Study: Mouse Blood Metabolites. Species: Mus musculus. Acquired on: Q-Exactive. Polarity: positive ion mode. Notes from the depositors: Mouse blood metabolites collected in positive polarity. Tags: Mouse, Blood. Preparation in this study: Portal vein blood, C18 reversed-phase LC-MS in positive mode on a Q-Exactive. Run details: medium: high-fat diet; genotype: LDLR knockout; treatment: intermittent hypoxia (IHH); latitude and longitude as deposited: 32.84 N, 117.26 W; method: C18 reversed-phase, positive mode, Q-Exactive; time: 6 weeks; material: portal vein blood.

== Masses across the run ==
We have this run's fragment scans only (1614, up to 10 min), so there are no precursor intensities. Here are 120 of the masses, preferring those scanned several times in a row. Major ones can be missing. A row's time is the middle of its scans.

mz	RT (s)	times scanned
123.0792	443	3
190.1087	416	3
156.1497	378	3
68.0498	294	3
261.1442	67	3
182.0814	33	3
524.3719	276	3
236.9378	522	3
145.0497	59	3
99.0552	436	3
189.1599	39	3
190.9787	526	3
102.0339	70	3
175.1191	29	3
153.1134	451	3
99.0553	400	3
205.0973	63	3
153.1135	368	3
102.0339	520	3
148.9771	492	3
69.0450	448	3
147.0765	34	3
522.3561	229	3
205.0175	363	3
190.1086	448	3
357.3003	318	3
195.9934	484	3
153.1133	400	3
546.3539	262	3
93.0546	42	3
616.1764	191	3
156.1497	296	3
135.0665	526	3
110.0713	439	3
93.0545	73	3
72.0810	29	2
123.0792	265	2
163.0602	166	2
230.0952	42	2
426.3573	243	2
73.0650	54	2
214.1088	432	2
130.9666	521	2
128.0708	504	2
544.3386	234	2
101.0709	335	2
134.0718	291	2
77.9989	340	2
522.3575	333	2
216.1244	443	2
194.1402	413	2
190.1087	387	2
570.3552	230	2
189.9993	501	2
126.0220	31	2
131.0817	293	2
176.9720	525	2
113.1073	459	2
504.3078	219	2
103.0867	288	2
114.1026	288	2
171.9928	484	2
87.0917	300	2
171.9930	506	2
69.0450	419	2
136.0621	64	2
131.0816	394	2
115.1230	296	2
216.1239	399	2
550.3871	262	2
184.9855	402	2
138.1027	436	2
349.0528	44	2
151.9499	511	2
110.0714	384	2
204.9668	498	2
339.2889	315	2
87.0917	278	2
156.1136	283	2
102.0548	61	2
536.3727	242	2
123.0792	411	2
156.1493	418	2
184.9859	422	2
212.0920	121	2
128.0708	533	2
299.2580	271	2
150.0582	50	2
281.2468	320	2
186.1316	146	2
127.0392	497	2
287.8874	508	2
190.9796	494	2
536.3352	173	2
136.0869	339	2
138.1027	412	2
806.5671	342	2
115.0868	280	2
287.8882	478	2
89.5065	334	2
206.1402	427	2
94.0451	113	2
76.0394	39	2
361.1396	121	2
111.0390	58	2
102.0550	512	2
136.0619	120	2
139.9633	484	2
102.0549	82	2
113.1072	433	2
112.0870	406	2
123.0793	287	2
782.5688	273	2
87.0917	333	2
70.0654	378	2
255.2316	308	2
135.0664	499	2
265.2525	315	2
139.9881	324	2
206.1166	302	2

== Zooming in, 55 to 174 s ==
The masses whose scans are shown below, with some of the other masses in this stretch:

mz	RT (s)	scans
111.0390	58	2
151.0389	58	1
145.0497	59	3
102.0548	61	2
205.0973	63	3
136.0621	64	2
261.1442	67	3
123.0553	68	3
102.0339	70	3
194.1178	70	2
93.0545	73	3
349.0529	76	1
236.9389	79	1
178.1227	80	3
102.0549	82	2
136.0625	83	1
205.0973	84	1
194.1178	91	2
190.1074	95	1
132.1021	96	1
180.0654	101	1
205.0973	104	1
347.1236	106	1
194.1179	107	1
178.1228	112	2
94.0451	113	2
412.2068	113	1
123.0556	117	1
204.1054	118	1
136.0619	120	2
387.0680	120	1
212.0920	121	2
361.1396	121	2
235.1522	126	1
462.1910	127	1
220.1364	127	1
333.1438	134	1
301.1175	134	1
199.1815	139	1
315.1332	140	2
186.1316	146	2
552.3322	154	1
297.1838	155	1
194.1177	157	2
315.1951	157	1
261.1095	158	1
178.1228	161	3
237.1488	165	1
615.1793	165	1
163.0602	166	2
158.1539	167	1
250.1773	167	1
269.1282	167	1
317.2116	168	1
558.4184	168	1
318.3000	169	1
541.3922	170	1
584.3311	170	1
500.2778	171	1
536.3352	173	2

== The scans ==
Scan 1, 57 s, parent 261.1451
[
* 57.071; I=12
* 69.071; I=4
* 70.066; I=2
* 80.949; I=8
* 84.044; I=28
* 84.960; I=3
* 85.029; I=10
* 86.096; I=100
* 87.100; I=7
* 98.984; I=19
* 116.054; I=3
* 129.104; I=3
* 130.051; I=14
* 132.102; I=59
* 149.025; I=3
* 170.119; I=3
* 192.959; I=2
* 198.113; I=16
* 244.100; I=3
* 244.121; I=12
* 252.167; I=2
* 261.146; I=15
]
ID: C11H20N2O5, [M+H]+: gamma-Glutamylleucine or an isomer (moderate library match). CC(C)CC(N=C(O)CCC(N)C(=O)O)C(=O)O.
Annotated peaks: 261.146 precursor; 198.113 C10H16NO3+ (loss of CH5NO2); 132.102 C6H14NO2+; 86.096 C5H12N+; 84.044 C4H6NO+

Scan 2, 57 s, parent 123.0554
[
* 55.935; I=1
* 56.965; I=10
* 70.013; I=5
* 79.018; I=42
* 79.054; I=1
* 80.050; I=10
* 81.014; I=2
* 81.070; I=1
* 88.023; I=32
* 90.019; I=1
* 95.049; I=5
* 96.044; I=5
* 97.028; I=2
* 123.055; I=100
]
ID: Ion C6H7N2O+, likely [M+H]+ of C6H6N2O; structure open. Confidence 0.96. Class: Pyridines and derivatives.
Ranked candidates for C6H6N2O [M+H]+: Nicotinamide, NC(=O)c1cccnc1 (36%); other (64%)
Annotated peaks: 123.055 precursor; 96.044 C5H6NO+ (loss of HCN); 80.050 C5H6N+ (loss of HNCO); 79.018 C5H3O+ (loss of CH4N2)

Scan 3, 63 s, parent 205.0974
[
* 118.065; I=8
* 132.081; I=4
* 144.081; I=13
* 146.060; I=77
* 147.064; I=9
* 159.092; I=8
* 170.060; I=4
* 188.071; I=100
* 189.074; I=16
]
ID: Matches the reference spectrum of Tryptophan. Formula C11H12N2O2, ion [M+H]+, structure OC(=O)C(N)Cc1c[nH]c2ccccc12. Could also be O=C(O)CNCc1c[nH]c2ccccc12.
Annotated peaks: 188.071 C11H10NO2+ (loss of NH3); 170.060 C11H8NO+ (loss of H2O + NH3); 159.092 C10H11N2+ (loss of CH2O2); 146.060 C9H8NO+ (loss of C2H5NO); 144.081 C10H10N+ (loss of CH3NO2); 132.081 C9H10N+ (loss of C2H3NO2); 118.065 C8H8N+ (loss of C3H5NO2)

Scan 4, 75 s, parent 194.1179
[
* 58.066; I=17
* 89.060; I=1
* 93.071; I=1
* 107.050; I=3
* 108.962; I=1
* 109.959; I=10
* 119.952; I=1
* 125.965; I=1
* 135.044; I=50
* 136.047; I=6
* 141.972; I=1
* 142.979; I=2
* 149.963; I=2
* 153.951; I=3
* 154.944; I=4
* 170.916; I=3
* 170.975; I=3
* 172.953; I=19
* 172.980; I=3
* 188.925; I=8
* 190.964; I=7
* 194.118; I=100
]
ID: Ion formula C11H16NO2+; adduct and structure open. Confidence 0.99.
Annotated peaks: 194.118 precursor; 135.044 C8H7O2+ (loss of C3H9N); 107.050 C7H7O+ (loss of C4H9NO); 58.066 C3H8N+

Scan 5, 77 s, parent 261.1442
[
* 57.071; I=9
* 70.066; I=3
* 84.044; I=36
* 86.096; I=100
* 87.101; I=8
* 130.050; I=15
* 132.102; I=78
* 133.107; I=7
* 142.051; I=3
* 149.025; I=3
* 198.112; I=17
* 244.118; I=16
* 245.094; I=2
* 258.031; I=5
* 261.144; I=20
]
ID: Level 2: gamma-Glutamylleucine | C11H20N2O5 | [M+H]+ | CC(C)CC(N=C(O)CCC(N)C(=O)O)C(=O)O No standard was run, so an isomer is possible.
Annotated peaks: 261.144 precursor; 244.118 C11H18NO5+ (loss of NH3); 198.112 C10H16NO3+ (loss of CH5NO2); 142.051 C6H8NO3+; 132.102 C6H14NO2+; 130.050 C5H8NO3+; 86.096 C5H12N+; 84.044 C4H6NO+

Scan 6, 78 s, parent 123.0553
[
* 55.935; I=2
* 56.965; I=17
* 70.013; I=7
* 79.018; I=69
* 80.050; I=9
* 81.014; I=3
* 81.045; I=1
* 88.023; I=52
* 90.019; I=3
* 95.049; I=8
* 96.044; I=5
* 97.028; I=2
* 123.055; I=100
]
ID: Ion C6H7N2O+, likely [M+H]+ of C6H6N2O; structure open. Confidence 0.97.
Ranked candidates for C6H6N2O [M+H]+: Nicotinamide, NC(=O)c1cccnc1 (36%); other (64%)
Annotated peaks: 123.055 precursor; 96.044 C5H6NO+ (loss of HCN); 80.050 C5H6N+ (loss of HNCO); 79.018 C5H3O+ (loss of CH4N2)

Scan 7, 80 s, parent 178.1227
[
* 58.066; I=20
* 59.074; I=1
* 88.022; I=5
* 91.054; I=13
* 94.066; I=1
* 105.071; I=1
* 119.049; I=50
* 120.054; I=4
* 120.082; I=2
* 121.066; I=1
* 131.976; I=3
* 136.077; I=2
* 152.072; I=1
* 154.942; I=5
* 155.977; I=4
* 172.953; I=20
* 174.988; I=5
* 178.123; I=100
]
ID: Ion formula C11H16NO+; adduct and structure open. Confidence 0.99. Class: Benzene and substituted derivatives.
Ranked candidates for C11H16NO [M]+: (2-formylphenyl)methyl-trimethylazanium, C[N+](C)(C)Cc1ccccc1C=O (28%); (3-formylphenyl)methyl-trimethylazanium, C[N+](C)(C)Cc1cccc(C=O)c1 (22%); trimethyl(phenacyl)azanium, C[N+](C)(C)CC(=O)c1ccccc1 (10%); other (40%)
Annotated peaks: 178.123 precursor; 119.049 C8H7O+ (loss of C3H9N); 91.054 C7H7+ (loss of C4H9NO); 58.066 C3H8N+

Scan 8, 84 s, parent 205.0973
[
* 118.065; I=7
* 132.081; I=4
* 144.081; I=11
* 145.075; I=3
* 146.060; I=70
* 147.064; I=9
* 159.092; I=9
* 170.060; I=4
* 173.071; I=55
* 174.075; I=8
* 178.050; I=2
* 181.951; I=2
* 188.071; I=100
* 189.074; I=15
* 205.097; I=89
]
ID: Ion formula C11H13N2O2+; adduct and structure open. Confidence 1.00.
Annotated peaks: 205.097 precursor; 188.071 C11H10NO2+ (loss of NH3); 173.071 C10H9N2O+ (loss of CH4O); 170.060 C11H8NO+ (loss of H2O + NH3); 159.092 C10H11N2+ (loss of CH2O2); 146.060 C9H8NO+ (loss of C2H5NO); 144.081 C10H10N+ (loss of CH3NO2); 132.081 C9H10N+ (loss of C2H3NO2); 118.065 C8H8N+ (loss of C3H5NO2)

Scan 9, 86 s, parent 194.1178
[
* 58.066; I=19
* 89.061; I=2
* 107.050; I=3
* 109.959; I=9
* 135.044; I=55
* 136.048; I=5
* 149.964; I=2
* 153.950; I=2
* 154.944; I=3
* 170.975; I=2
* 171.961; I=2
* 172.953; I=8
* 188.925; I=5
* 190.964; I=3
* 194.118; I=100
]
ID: Ion formula C11H16NO2+; adduct and structure open. Confidence 0.99.
Ranked candidates for C11H16NO2 [M]+: (4-carboxyphenyl)methyl-trimethylazanium, C[N+](C)(C)Cc1ccc(C(=O)O)cc1 (15%); C[N+](C)(C)CC(=O)c1ccc(O)cc1 (in silico) (7%); other (78%)
Annotated peaks: 194.118 precursor; 135.044 C8H7O2+ (loss of C3H9N); 107.050 C7H7O+ (loss of C4H9NO); 58.066 C3H8N+

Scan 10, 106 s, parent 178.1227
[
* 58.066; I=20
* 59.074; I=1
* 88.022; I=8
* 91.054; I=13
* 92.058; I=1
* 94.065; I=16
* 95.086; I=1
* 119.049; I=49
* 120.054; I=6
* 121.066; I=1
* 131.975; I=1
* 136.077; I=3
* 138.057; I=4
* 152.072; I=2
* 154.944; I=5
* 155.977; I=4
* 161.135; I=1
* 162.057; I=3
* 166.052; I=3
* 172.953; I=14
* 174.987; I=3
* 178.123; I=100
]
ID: Ion formula C11H16NO+; adduct and structure open. Confidence 0.99.
Ranked candidates for C11H16NO [M]+: (2-formylphenyl)methyl-trimethylazanium, C[N+](C)(C)Cc1ccccc1C=O (28%); (3-formylphenyl)methyl-trimethylazanium, C[N+](C)(C)Cc1cccc(C=O)c1 (22%); trimethyl(phenacyl)azanium, C[N+](C)(C)CC(=O)c1ccccc1 (10%); other (40%)
Annotated peaks: 178.123 precursor; 136.077 C8H10NO+ (loss of C3H6); 119.049 C8H7O+ (loss of C3H9N); 94.065 C6H8N+ (loss of C5H8O); 91.054 C7H7+ (loss of C4H9NO); 58.066 C3H8N+

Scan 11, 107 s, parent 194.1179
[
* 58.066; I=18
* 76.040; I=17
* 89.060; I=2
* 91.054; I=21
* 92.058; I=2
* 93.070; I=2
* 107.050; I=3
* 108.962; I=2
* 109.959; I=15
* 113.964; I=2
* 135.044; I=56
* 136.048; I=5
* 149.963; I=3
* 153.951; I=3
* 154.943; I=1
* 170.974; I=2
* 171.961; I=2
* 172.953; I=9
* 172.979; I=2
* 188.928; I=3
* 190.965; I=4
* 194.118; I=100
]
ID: Ion formula C11H16NO2+; adduct and structure open. Confidence 1.00.
Annotated peaks: 194.118 precursor; 135.044 C8H7O2+ (loss of C3H9N); 107.050 C7H7O+ (loss of C4H9NO); 91.054 C7H7+; 76.040 C2H6NO2+; 58.066 C3H8N+

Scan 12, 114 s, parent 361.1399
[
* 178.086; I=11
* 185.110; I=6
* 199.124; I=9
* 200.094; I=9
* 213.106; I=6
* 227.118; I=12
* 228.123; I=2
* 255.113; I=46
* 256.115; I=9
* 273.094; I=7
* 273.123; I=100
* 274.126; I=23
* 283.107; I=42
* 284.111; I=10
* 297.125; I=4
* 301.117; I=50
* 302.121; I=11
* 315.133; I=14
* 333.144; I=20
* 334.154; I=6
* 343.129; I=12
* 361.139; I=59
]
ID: Ion C18H21N2O6+, likely [M+H]+ of C18H20N2O6; structure open. Confidence 0.97.
Ranked candidates for C18H20N2O6 [M+H]+: CC1=C(CCC(=O)O)C(=Cc2[nH]c(C=O)c(C)c2CCC(=O)O)NC1=O (in silico) (9%); Cc1c(-c2[nH]c(C=O)c(CCC(=O)O)c2C)[nH]c(C=O)c1CCC(=O)O (in silico) (3%); Cc1c(C=O)[nH]c(-c2[nH]c(C=O)c(C)c2CCC(=O)O)c1CCC(=O)O (in silico) (3%); other (85%)
Annotated peaks: 361.139 precursor; 343.129 C18H19N2O5+ (loss of H2O); 333.144 C17H21N2O5+ (loss of CO); 315.133 C17H19N2O4+ (loss of CH2O2); 301.117 C16H17N2O4+ (loss of C2H4O2); 297.125 C17H17N2O3+ (loss of CH2O2 + H2O); 283.107 C16H15N2O3+ (loss of C2H6O3); 273.123 C15H17N2O3+ (loss of C3H4O3); 255.113 C15H15N2O2+; 227.118 C14H15N2O+; 199.124 C13H15N2+; 178.086 C10H12NO2+

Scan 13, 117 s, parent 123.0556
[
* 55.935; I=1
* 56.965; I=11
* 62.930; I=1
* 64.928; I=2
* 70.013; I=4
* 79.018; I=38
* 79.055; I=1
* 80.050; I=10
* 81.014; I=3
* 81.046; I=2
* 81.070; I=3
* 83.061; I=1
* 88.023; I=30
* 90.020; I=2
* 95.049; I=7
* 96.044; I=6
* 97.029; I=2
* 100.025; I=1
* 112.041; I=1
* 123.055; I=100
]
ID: Ion C6H7N2O+, likely [M+H]+ of C6H6N2O; structure open. Confidence 0.95.
Ranked candidates for C6H6N2O [M+H]+: Nicotinamide, NC(=O)c1cccnc1 (35%); other (65%)
Annotated peaks: 123.055 precursor; 96.044 C5H6NO+ (loss of HCN); 81.046 C4H5N2+ (loss of C2H2O); 80.050 C5H6N+ (loss of HNCO); 79.018 C5H3O+ (loss of CH4N2)

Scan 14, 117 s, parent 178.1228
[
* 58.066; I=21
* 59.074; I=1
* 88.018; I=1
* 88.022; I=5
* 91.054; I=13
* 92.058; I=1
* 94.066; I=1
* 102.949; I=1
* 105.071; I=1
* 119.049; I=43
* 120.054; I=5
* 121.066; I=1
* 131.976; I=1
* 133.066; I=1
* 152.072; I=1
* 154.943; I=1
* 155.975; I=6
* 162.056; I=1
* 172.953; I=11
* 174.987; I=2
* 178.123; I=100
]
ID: Ion formula C11H16NO+; adduct and structure open. Confidence 1.00.
Ranked candidates for C11H16NO [M]+: (3-formylphenyl)methyl-trimethylazanium, C[N+](C)(C)Cc1cccc(C=O)c1 (34%); (2-formylphenyl)methyl-trimethylazanium, C[N+](C)(C)Cc1ccccc1C=O (27%); trimethyl(phenacyl)azanium, C[N+](C)(C)CC(=O)c1ccccc1 (16%); (4-formylphenyl)methyl-trimethylazanium, C[N+](C)(C)Cc1ccc(C=O)cc1 (4%); other (19%)
Annotated peaks: 178.123 precursor; 119.049 C8H7O+ (loss of C3H9N); 91.054 C7H7+ (loss of C4H9NO); 58.066 C3H8N+

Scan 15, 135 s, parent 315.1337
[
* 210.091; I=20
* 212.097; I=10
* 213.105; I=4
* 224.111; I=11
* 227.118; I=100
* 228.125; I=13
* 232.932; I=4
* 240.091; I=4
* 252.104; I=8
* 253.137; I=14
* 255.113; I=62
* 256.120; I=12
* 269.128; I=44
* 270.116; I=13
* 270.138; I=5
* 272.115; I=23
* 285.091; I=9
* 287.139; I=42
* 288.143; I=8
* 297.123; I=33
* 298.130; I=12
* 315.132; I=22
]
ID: Ion C17H19N2O4+, likely [M+H]+ of C17H18N2O4; structure open. Confidence 0.95. Class: Tetrapyrroles and derivatives.
Ranked candidates for C17H18N2O4 [M+H]+: C=CC1=C(C)C(=O)NC1=Cc1[nH]c(C=O)c(CCC(=O)O)c1C (18%); C=CC1=C(C)C(=Cc2[nH]c(C=O)c(CCC(=O)O)c2C)NC1=O (9%); other (73%)
Annotated peaks: 315.132 precursor; 298.130 C17H18N2O3+•; 297.123 C17H17N2O3+ (loss of H2O); 287.139 C16H19N2O3+ (loss of CO); 272.115 C15H16N2O3+•; 269.128 C16H17N2O2+ (loss of CH2O2); 256.120 C15H16N2O2+•; 255.113 C15H15N2O2+ (loss of C2H4O2); 228.125 C14H16N2O+•; 227.118 C14H15N2O+ (loss of C3H4O3); 210.091 C14H12NO+

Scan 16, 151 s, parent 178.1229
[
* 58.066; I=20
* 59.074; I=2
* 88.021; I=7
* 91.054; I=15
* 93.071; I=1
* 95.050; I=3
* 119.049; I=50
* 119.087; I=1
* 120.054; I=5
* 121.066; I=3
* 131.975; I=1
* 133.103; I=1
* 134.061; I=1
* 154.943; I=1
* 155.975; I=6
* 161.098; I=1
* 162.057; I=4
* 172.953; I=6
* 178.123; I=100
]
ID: Ion formula C11H16NO+; adduct and structure open. Confidence 1.00.
Ranked candidates for C11H16NO [M]+: (3-formylphenyl)methyl-trimethylazanium, C[N+](C)(C)Cc1cccc(C=O)c1 (34%); (2-formylphenyl)methyl-trimethylazanium, C[N+](C)(C)Cc1ccccc1C=O (27%); trimethyl(phenacyl)azanium, C[N+](C)(C)CC(=O)c1ccccc1 (16%); (4-formylphenyl)methyl-trimethylazanium, C[N+](C)(C)Cc1ccc(C=O)cc1 (4%); other (19%)
Annotated peaks: 178.123 precursor; 121.066 C8H9O+ (loss of C3H7N); 119.049 C8H7O+ (loss of C3H9N); 95.050 C6H7O+ (loss of C5H9N); 91.054 C7H7+ (loss of C4H9NO); 58.066 C3H8N+

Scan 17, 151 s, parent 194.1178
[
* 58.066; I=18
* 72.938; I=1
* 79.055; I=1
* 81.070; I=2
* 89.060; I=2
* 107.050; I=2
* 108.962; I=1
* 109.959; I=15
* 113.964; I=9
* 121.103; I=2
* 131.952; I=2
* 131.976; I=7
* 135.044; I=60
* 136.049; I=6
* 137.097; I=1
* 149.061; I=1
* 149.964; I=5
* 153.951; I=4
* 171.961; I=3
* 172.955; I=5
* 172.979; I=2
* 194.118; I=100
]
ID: Ion formula C11H16NO2+; adduct and structure open. Confidence 0.92.
Ranked candidates for C11H16NO2 [M]+: (4-carboxyphenyl)methyl-trimethylazanium, C[N+](C)(C)Cc1ccc(C(=O)O)cc1 (22%); (3-carboxyphenyl)methyl-trimethylazanium, C[N+](C)(C)Cc1cccc(C(=O)O)c1 (6%); other (72%)
Annotated peaks: 194.118 precursor; 135.044 C8H7O2+ (loss of C3H9N); 58.066 C3H8N+

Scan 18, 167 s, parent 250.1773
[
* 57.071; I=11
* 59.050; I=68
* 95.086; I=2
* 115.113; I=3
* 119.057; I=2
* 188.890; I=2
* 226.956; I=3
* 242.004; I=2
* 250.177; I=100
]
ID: Tentatively 1-(heptan-2-ylamino)cyclopentane-1-carboxylic acid, CCCCCC(C)NC1(C(=O)O)CCCC1 (C13H25NO2, [M+Na]+). Another ion of the same compound would help confirm this. Confidence 0.69.
Annotated peaks: 250.177 precursor; 59.050 C3H7O+; 57.071 C4H9+

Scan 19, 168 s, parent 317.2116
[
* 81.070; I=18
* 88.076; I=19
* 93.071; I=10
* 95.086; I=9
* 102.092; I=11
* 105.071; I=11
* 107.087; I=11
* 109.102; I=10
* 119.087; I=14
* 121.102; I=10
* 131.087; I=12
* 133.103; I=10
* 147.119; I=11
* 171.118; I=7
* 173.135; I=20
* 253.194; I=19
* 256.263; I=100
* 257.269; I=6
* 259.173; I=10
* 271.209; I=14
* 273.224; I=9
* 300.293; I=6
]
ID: Ion formula C20H29O3+; adduct and structure open. Much of the strong signal is not assigned to this ion.

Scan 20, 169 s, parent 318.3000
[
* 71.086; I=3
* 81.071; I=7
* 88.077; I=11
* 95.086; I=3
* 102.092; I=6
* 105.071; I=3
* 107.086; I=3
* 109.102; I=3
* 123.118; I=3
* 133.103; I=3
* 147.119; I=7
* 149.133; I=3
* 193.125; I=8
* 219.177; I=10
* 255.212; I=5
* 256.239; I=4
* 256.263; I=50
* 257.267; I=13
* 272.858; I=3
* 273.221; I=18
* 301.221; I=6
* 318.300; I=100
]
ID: Ion formula probably C18H40NO3+. Confidence 0.84.
Annotated peaks: 318.300 precursor; 256.263 C16H34NO+ (loss of C2H6O2); 149.133 C11H17+; 123.118 C9H15+; 109.102 C8H13+; 107.086 C8H11+; 105.071 C8H9+; 102.092 C5H12NO+; 95.086 C7H11+; 88.077 C4H10NO+; 81.071 C6H9+; 71.086 C5H11+

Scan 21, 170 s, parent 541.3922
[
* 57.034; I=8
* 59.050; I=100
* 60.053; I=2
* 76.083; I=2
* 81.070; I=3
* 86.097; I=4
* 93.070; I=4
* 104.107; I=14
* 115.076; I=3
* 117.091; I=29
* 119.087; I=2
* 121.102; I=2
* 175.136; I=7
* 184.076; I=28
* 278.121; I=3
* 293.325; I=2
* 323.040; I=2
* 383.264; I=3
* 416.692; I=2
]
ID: Tentatively PPG (9), CC(O)COC(C)COC(C)COC(C)COC(C)COC(C)COC(C)COC(C)COC(C)CO (C27H56O10, [M+H]+). Confidence 0.56. Class: Organooxygen compounds.
Ranked candidates for C27H56O10 [M+H]+: PPG (9), CC(O)COC(C)COC(C)COC(C)COC(C)COC(C)COC(C)COC(C)COC(C)CO (56%); other (44%)
Annotated peaks: 117.091 C6H13O2+; 59.050 C3H7O+; 57.034 C3H5O+

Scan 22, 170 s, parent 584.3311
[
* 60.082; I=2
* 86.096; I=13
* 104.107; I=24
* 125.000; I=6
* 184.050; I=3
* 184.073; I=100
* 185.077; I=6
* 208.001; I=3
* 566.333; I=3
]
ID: Tentatively the lipid LPC 22:6;O (C30H50NO8P, [M+H]+). Confidence 0.58.
Annotated peaks: 184.073 C5H15NO4P+; 125.000 C2H6O4P+; 104.107 C5H14NO+; 86.096 C5H12N+

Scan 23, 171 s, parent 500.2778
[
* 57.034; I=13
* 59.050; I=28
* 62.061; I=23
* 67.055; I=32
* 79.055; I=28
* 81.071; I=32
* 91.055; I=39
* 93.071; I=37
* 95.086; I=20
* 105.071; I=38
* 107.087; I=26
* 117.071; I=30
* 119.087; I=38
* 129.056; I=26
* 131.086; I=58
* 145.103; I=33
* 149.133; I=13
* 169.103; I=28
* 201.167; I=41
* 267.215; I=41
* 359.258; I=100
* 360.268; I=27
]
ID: Lipid: LPE 20:5 (C25H42NO7P, [M+H]+).
Annotated peaks: 360.268 C19H39NO3P+; 359.258 C23H35O3+; 149.133 C11H17+; 131.086 C10H11+; 117.071 C9H9+; 107.087 C8H11+; 105.071 C8H9+; 95.086 C7H11+; 93.071 C7H9+; 91.055 C7H7+; 81.071 C6H9+; 79.055 C6H7+; 67.055 C5H7+; 62.061 C2H8NO+; 59.050 C3H7O+; 57.034 C3H5O+

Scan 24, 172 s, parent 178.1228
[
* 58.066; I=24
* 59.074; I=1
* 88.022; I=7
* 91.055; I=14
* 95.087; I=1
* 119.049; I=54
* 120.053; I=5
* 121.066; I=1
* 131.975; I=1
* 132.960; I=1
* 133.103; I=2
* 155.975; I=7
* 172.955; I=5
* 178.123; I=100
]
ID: Ion formula C11H16NO+; adduct and structure open. Confidence 1.00.
Ranked candidates for C11H16NO [M]+: (3-formylphenyl)methyl-trimethylazanium, C[N+](C)(C)Cc1cccc(C=O)c1 (34%); (2-formylphenyl)methyl-trimethylazanium, C[N+](C)(C)Cc1ccccc1C=O (27%); trimethyl(phenacyl)azanium, C[N+](C)(C)CC(=O)c1ccccc1 (16%); (4-formylphenyl)methyl-trimethylazanium, C[N+](C)(C)Cc1ccc(C=O)cc1 (4%); other (19%)
Annotated peaks: 178.123 precursor; 119.049 C8H7O+ (loss of C3H9N); 91.055 C7H7+ (loss of C4H9NO); 58.066 C3H8N+

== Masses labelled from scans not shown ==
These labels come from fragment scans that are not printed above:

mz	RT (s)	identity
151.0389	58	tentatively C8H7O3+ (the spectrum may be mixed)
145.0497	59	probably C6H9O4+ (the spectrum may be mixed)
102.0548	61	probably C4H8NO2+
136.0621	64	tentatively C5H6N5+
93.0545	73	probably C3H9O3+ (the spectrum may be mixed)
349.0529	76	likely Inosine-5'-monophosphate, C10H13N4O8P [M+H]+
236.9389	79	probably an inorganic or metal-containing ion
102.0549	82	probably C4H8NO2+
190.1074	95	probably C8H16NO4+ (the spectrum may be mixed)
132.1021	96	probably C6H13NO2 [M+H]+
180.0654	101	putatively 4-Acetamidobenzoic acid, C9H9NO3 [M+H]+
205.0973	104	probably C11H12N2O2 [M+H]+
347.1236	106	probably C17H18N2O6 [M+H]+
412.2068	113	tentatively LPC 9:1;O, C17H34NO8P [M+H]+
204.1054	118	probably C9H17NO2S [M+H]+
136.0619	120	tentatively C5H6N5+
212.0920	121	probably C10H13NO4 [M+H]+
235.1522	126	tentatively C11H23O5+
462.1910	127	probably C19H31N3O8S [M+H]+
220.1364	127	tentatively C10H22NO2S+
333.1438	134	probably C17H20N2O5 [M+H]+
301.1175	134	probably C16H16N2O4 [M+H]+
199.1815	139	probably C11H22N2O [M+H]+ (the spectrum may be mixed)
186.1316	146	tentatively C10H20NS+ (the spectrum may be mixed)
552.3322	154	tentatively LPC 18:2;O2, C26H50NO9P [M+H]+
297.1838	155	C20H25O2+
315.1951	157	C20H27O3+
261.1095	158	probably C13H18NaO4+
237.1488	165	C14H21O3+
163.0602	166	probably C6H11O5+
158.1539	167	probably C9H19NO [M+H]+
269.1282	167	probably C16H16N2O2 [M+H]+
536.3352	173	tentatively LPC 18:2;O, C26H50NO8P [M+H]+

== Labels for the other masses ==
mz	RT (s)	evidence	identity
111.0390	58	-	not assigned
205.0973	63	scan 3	putatively Tryptophan or an isomer, C11H12N2O2 [M+H]+
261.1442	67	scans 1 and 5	putatively gamma-Glutamylleucine or an isomer, C11H20N2O5 [M+H]+
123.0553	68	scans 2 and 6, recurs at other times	probably C6H6N2O [M+H]+ (perhaps background, or a peak's tail)
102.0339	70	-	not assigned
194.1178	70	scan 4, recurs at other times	C11H16NO2+ (perhaps background, or a peak's tail)
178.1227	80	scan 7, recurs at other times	C11H16NO+ (perhaps background, or a peak's tail)
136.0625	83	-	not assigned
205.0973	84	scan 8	C11H13N2O2+
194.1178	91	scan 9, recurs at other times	C11H16NO2+ (perhaps background, or a peak's tail)
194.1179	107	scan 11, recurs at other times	C11H16NO2+ (perhaps background, or a peak's tail)
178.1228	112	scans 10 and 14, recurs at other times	C11H16NO+ (perhaps background, or a peak's tail)
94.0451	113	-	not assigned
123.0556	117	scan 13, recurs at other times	probably C6H6N2O [M+H]+ (perhaps background, or a peak's tail)
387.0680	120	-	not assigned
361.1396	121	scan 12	probably C18H20N2O6 [M+H]+
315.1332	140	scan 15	probably C17H18N2O4 [M+H]+
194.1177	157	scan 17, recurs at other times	C11H16NO2+ (perhaps background, or a peak's tail)
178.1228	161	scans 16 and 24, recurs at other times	C11H16NO+ (perhaps background, or a peak's tail)
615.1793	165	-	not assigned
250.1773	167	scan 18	tentatively 1-(heptan-2-ylamino)cyclopentane-1-carboxylic acid, C13H25NO2 [M+Na]+
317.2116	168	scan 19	probably C20H29O3+ (the spectrum may be mixed)
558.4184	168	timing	probably [M+NH4]+ of the molecule that gives 541.3922 (tentatively PPG (9)), usually a lab contaminant
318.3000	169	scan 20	tentatively C18H40NO3+
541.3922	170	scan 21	tentatively PPG (9), C27H56O10 [M+H]+, usually a lab contaminant
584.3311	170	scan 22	tentatively LPC 22:6;O, C30H50NO8P [M+H]+
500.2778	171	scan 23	LPE 20:5, C25H42NO7P [M+H]+

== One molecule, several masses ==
- At 170 s, 2 masses probably come from one molecule, tentatively PPG (9) (C27H56O10), usually a lab contaminant: 541.3922 [M+H]+ and 558.4184 [M+NH4]+.